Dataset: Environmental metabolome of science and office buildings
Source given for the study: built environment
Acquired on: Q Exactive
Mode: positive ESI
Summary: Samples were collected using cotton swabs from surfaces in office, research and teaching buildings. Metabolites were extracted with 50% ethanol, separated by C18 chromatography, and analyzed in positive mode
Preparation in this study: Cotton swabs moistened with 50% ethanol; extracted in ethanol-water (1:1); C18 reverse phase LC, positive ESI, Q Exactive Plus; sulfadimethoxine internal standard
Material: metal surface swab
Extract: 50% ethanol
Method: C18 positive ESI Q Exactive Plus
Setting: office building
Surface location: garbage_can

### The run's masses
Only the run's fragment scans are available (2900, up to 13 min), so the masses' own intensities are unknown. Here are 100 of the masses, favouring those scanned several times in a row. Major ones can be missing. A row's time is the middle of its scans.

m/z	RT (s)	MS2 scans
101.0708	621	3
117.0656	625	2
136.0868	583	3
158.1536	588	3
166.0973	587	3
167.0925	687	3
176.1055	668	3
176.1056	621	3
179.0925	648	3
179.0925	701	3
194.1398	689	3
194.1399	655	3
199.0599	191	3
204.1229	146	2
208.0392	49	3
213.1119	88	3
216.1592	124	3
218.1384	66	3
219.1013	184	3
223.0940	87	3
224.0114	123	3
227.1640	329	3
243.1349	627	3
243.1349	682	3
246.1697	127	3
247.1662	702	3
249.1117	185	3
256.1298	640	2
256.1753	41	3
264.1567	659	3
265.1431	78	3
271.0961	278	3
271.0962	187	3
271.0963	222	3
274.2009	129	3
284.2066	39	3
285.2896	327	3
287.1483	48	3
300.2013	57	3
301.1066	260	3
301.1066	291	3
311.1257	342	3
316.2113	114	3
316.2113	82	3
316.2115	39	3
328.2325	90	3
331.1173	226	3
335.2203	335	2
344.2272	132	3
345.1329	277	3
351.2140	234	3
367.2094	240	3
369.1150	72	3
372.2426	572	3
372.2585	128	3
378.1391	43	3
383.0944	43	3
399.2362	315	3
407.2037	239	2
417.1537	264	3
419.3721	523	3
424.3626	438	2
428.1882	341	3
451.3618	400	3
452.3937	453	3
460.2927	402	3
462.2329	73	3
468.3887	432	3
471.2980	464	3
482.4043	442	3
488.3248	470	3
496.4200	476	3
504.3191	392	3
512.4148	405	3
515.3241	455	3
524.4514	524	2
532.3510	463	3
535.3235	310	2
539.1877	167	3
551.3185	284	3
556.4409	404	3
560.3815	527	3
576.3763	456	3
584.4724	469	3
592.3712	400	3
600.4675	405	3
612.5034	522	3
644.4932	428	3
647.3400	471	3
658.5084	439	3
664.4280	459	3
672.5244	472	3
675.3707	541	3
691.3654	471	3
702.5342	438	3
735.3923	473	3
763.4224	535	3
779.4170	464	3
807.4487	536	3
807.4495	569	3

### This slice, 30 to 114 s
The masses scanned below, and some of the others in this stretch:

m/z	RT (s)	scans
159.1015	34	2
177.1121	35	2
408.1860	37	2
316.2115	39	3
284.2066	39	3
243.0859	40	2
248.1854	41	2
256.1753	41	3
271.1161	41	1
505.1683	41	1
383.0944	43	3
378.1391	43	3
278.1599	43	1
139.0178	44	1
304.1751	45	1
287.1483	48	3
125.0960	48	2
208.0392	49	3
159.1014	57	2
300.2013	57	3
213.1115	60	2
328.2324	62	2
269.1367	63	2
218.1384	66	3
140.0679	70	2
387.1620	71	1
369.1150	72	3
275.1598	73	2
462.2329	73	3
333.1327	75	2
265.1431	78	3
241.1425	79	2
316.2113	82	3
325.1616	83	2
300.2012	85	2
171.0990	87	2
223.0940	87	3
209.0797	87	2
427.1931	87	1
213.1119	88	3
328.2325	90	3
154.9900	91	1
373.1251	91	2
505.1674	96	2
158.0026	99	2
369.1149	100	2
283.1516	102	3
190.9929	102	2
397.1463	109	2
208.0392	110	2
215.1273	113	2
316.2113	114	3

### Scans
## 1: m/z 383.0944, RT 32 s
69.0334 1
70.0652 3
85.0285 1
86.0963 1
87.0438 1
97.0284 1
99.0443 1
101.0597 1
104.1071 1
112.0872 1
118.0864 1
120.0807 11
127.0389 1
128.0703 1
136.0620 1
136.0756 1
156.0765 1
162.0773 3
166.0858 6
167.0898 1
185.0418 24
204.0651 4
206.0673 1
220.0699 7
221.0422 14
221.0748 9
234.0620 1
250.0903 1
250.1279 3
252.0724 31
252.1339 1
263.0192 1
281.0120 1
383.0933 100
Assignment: Neutral losses: C6H10O5 to 221.0422. Small ions: 162.0773 C7H8N5+, 120.0807 C8H10N+, 70.0652 C4H8N+. Possible markers: 120.0807 (phenylalanine immonium). Formula: undetermined. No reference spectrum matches.

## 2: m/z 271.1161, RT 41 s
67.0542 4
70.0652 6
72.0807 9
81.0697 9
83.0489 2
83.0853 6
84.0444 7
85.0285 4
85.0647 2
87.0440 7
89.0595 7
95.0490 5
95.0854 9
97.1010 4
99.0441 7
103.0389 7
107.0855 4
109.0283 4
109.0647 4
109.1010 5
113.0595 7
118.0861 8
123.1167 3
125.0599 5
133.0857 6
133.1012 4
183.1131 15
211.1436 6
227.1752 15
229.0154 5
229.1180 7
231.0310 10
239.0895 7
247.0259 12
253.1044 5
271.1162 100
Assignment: Neutral losses: H2O to 253.1044, CH4O to 239.0895, C6H10O5 to 109.0647, C6H8O6 to 95.0854. Small ions: 118.0861 C5H12NO2+, 103.0389 C4H7O3+, 95.0854 C7H11+, 81.0697 C6H9+, 72.0807 C4H10N+. Formula: undetermined. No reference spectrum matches.

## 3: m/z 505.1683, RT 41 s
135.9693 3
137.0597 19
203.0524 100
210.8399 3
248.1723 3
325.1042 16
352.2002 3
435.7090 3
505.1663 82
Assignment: Neutral losses: C6H12O6 to 325.1042. Tentatively Hovetrichoside A, COc1cc(C(CO)C(OC2OC(CO)C(O)C(O)C2O)c2ccc(O)c(OC)c2)ccc1O or a related isomer (C23H30O11, [M+Na]+).

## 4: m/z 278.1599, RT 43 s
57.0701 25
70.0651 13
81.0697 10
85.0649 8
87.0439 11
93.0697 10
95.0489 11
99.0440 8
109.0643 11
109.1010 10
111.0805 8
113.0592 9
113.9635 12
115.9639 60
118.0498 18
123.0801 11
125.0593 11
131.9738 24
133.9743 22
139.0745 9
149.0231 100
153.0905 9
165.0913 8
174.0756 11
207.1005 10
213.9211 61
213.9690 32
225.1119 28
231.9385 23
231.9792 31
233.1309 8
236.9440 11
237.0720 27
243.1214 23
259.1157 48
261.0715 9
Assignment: Best ion formula, uncertain: C12H24NO6+.

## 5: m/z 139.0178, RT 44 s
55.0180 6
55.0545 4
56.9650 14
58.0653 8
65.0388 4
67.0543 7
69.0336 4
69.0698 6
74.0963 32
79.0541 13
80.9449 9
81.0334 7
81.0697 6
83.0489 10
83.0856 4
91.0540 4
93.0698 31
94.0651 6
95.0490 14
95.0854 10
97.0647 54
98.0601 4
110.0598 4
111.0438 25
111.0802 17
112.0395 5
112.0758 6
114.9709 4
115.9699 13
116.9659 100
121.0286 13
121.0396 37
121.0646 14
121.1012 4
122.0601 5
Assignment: Formula: undetermined. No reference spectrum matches.

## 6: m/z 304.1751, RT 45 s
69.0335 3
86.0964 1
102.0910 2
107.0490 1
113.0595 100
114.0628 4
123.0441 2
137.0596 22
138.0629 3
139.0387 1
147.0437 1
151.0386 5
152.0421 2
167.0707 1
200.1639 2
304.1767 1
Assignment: Likely C=C(C)C(=O)OCCOCCOCCOC(=O)C(=C)C (C14H22O6, [M+NH4]+). Likely class: Carboxylic acids and derivatives.
Possible structures for C14H22O6 [M+NH4]+ (probability):
  C=C(C)C(=O)OCCOCCOCCOC(=O)C(=C)C 0.76
  none of these 0.24

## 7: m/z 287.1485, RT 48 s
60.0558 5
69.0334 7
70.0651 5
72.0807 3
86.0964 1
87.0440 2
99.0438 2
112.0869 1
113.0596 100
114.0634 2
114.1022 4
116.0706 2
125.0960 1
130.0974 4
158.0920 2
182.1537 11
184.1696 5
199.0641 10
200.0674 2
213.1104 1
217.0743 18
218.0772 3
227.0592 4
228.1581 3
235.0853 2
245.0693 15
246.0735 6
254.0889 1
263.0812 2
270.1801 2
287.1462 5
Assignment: Appears at about the same time as scan 6, and together they fit one molecule, C14H22O6, as [M+NH4]+ there and [M+H]+ here. Likely C=C(C)C(=O)OCCOCCOCCOC(=O)C(=C)C (C14H22O6, [M+H]+).
Possible structures for C14H22O6 [M+H]+ (probability):
  C=C(C)C(=O)OCCOCCOCCOC(=O)C(=C)C 0.74
  none of these 0.26

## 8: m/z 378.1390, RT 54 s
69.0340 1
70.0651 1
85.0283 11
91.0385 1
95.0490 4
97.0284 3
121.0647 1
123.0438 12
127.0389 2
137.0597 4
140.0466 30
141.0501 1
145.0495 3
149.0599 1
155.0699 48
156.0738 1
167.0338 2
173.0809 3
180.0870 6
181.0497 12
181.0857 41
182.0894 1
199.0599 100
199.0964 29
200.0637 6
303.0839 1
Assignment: Peaks explained: 199.0599 C9H11O5+, 181.0857 C10H13O3+, 155.0699 C8H11O3+. Glucosyringic acid, COc1cc(C(=O)O)cc(OC)c1OC1OC(CO)C(O)C(O)C1O or a close isomer (C15H20O10, [M+NH4]+).
Possible structures for C15H20O10 [M+NH4]+ (probability):
  Glucosyringic acid, COc1cc(C(=O)O)cc(OC)c1OC1OC(CO)C(O)C(O)C1O 0.35
  Benzoic acid + 1O, 2MeO, O-Hex, COc1cc(C(=O)OC2OC(CO)C(O)C(O)C2O)cc(OC)c1O 0.18
  none of these 0.47

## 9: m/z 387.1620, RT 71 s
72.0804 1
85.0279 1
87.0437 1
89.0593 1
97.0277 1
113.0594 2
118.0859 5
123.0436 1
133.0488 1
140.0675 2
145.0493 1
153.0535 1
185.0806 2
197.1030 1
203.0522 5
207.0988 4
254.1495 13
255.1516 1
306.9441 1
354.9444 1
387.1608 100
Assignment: Neutral losses: C6H12O6 to 207.0988. Small ions: 118.0859 C5H12NO2+, 113.0594 C6H9O2+, 89.0593 C4H9O2+, 87.0437 C4H7O2+, 85.0279 C4H5O2+. Formula: undetermined. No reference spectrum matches.

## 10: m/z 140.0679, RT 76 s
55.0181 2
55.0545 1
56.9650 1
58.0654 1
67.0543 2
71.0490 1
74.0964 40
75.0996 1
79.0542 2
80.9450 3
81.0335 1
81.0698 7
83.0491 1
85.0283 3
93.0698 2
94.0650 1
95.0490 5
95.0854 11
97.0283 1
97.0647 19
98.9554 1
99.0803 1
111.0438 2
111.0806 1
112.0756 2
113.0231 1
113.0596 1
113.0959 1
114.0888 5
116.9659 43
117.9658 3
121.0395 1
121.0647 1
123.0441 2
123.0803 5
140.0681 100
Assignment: Formula: undetermined. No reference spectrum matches.

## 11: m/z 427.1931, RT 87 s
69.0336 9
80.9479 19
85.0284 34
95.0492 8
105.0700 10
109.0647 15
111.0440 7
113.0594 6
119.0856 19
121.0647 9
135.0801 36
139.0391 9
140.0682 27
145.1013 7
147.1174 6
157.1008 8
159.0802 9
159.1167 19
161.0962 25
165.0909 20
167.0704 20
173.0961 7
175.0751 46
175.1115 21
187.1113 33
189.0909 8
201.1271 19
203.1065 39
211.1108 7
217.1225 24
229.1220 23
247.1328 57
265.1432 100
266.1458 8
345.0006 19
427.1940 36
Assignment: Small ions: 167.0704 C9H11O3+, 165.0909 C10H13O2+, 159.1167 C12H15+, 135.0801 C9H11O+, 85.0284 C4H5O2+. Ranked ion formulas (unconfirmed): C25H31O4S+, score 0.72. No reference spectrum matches.

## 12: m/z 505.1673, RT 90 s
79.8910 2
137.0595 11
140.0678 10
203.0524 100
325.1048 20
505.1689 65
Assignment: Neutral losses: C6H12O6 to 325.1048. Assigned ions: 325.1048 C17H18NaO5+, 203.0524 C6H12NaO6+, 137.0595 C8H9O2+. Tentatively Hovetrichoside A, COc1cc(C(CO)C(OC2OC(CO)C(O)C(O)C2O)c2ccc(O)c(OC)c2)ccc1O or a related isomer (C23H30O11, [M+Na]+).

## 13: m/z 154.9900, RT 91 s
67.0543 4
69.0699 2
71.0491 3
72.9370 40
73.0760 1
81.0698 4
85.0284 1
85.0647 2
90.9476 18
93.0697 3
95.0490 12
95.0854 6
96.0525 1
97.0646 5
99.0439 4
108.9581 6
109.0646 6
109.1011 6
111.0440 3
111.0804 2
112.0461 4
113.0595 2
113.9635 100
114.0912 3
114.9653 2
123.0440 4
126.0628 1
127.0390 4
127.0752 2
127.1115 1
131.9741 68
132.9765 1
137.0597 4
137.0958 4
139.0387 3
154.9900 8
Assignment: Likely inorganic or metal-containing ion.

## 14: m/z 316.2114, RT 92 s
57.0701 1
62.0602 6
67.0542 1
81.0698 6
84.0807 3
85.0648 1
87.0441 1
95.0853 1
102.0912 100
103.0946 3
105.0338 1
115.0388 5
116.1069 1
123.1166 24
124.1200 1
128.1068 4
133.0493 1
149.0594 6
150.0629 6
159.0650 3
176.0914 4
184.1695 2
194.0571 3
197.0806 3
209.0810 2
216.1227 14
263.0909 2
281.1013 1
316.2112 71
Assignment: Tentatively COC(=O)CCC(=O)OCCN1C(C)(C)CC(O)CC1(C)C or a related isomer (C16H29NO5, [M+H]+).
Possible structures for C16H29NO5 [M+H]+ (probability):
  COC(=O)CCC(=O)OCCN1C(C)(C)CC(O)CC1(C)C 0.32
  C=C(CC(=O)OC)OOCCN1C(C)(C)CC(O)CC1(C)C 0.06
  COC(=O)CCC(=O)OCCN1C(C)(C)CCC(O)C1(C)C 0.05
  COC(=O)CCC(=O)OC1CC(C)(C)N(CCO)C(C)(C)C1 (in silico) 0.03
  none of these 0.54

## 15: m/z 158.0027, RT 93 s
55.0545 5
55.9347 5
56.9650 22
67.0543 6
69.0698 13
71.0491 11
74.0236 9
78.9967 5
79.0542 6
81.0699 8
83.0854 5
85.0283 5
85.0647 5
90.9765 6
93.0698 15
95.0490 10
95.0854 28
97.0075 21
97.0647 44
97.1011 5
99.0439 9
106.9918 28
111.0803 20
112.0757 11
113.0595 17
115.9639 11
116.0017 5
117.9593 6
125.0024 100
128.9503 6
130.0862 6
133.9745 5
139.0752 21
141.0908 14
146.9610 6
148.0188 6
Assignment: Small ions: 85.0283 C4H5O2+. Formula: undetermined. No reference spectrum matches.

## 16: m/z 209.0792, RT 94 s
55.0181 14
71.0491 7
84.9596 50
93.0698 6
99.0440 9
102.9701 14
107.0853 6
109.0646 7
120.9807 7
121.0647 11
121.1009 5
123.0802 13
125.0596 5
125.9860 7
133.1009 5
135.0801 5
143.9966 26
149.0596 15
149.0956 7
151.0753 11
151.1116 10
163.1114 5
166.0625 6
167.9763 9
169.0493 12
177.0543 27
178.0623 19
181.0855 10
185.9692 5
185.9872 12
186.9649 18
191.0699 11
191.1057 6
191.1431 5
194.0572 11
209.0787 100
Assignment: Small ions: 169.0493 C8H9O4+, 151.0753 C9H11O2+, 123.0802 C8H11O+, 121.0647 C8H9O+, 55.0181 C3H3O+. Formula: undetermined. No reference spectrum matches.

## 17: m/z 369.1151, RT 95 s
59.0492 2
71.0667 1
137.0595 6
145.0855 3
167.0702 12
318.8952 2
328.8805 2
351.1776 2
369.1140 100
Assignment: Best ion formula, uncertain: C15H22NaO9+. A better scan would help confirm this.
Possible structures for C15H22O9 [M+Na]+ (probability):
  aucubin, OCC1=CC(O)C2C=COC(OC3OC(CO)C(O)C(O)C3O)C12 0.22
  none of these 0.78

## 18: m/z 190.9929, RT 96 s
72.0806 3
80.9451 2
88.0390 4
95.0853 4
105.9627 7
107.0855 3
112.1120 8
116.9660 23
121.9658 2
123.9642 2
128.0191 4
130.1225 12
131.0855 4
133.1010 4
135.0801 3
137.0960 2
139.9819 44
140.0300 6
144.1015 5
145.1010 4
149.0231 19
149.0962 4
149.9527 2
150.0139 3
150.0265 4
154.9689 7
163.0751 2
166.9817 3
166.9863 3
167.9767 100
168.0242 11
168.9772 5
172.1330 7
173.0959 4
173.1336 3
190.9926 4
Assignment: Likely inorganic or metal-containing ion.

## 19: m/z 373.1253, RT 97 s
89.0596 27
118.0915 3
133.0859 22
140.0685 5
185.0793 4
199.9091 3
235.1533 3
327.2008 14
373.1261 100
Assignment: Small ions: 133.0859 C6H13O3+, 89.0596 C4H9O2+. Possible markers: 133.0859 (polyethylene glycol unit), 89.0596 (polyethylene glycol unit). Formula: undetermined. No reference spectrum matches.

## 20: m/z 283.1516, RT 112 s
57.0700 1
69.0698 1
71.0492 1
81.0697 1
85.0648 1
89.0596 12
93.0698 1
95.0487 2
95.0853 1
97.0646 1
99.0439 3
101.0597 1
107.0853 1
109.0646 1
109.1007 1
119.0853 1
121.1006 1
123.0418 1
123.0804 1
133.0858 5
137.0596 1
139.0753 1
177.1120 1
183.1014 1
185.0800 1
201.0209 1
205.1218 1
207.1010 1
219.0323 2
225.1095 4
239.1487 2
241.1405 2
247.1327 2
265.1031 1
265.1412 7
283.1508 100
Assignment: Neutral losses: H2O to 265.1412, C2H2O to 241.1405. Small ions: 133.0858 C6H13O3+, 107.0853 C8H11+, 99.0439 C5H7O2+, 95.0853 C7H11+, 89.0596 C4H9O2+. Possible markers: 133.0858 (polyethylene glycol unit), 89.0596 (polyethylene glycol unit). Ranked ion formulas (unconfirmed): C13H24NaO5+, score 0.28. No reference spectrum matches.

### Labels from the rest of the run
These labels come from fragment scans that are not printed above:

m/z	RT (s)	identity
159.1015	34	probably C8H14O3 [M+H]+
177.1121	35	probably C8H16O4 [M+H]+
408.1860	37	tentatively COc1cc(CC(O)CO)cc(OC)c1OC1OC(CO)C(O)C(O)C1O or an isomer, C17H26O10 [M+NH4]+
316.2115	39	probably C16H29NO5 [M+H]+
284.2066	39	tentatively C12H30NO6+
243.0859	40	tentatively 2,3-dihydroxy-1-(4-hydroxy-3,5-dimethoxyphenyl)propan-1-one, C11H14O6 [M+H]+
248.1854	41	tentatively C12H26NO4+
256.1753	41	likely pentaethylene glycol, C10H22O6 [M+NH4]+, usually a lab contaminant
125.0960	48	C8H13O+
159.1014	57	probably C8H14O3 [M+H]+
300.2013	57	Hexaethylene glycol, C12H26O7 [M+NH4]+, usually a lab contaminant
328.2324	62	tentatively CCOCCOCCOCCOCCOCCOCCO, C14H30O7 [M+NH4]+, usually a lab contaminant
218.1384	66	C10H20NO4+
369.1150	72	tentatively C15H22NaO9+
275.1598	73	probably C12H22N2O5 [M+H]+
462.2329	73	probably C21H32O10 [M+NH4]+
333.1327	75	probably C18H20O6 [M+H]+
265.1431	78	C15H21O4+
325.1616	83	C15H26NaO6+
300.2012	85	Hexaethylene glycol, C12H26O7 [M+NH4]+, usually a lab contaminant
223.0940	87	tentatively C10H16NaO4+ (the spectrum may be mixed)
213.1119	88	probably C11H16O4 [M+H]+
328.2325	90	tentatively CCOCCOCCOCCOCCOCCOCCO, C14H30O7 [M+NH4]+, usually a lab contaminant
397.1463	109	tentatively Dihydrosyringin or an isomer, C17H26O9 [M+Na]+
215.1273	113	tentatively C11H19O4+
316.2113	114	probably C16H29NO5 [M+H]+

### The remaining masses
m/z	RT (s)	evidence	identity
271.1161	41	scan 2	not assigned
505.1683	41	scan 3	tentatively Hovetrichoside A or an isomer, C23H30O11 [M+Na]+
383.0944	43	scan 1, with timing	probably [M+Na]+ of the molecule that gives 378.1391 (Glucosyringic acid or an isomer)
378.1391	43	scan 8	Glucosyringic acid or an isomer, C15H20O10 [M+NH4]+
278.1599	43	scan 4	tentatively C12H24NO6+
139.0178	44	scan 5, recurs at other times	not assigned (perhaps background, or a peak's tail)
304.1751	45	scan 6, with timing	probably [M+NH4]+ of the molecule that gives 287.1483 (likely C=C(C)C(=O)OCCOCCOCCOC(=O)C(=C)C), usually a lab contaminant
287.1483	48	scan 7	likely C=C(C)C(=O)OCCOCCOCCOC(=O)C(=C)C, C14H22O6 [M+H]+, usually a lab contaminant
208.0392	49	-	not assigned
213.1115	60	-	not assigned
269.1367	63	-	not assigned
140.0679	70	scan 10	not assigned
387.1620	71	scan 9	not assigned
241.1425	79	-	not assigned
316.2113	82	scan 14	tentatively COC(=O)CCC(=O)OCCN1C(C)(C)CC(O)CC1(C)C or an isomer, C16H29NO5 [M+H]+, usually a lab contaminant
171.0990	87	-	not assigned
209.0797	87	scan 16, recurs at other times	not assigned (perhaps background, or a peak's tail)
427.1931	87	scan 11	not assigned
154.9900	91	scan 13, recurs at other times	probably an inorganic or metal-containing ion (perhaps background, or a peak's tail)
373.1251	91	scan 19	not assigned
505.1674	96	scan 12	tentatively Hovetrichoside A or an isomer, C23H30O11 [M+Na]+
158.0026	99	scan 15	not assigned
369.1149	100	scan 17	tentatively C15H22NaO9+
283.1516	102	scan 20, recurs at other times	not assigned (perhaps background, or a peak's tail)
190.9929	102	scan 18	probably an inorganic or metal-containing ion
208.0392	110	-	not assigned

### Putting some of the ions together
- At 43 s, 2 masses probably come from one molecule, Glucosyringic acid or an isomer (C15H20O10): 378.1391 [M+NH4]+ and 383.0944 [M+Na]+.
- At 48 s, 2 masses probably come from one molecule, likely C=C(C)C(=O)OCCOCCOCCOC(=O)C(=C)C (C14H22O6), usually a lab contaminant: 287.1483 [M+H]+ and 304.1751 [M+NH4]+.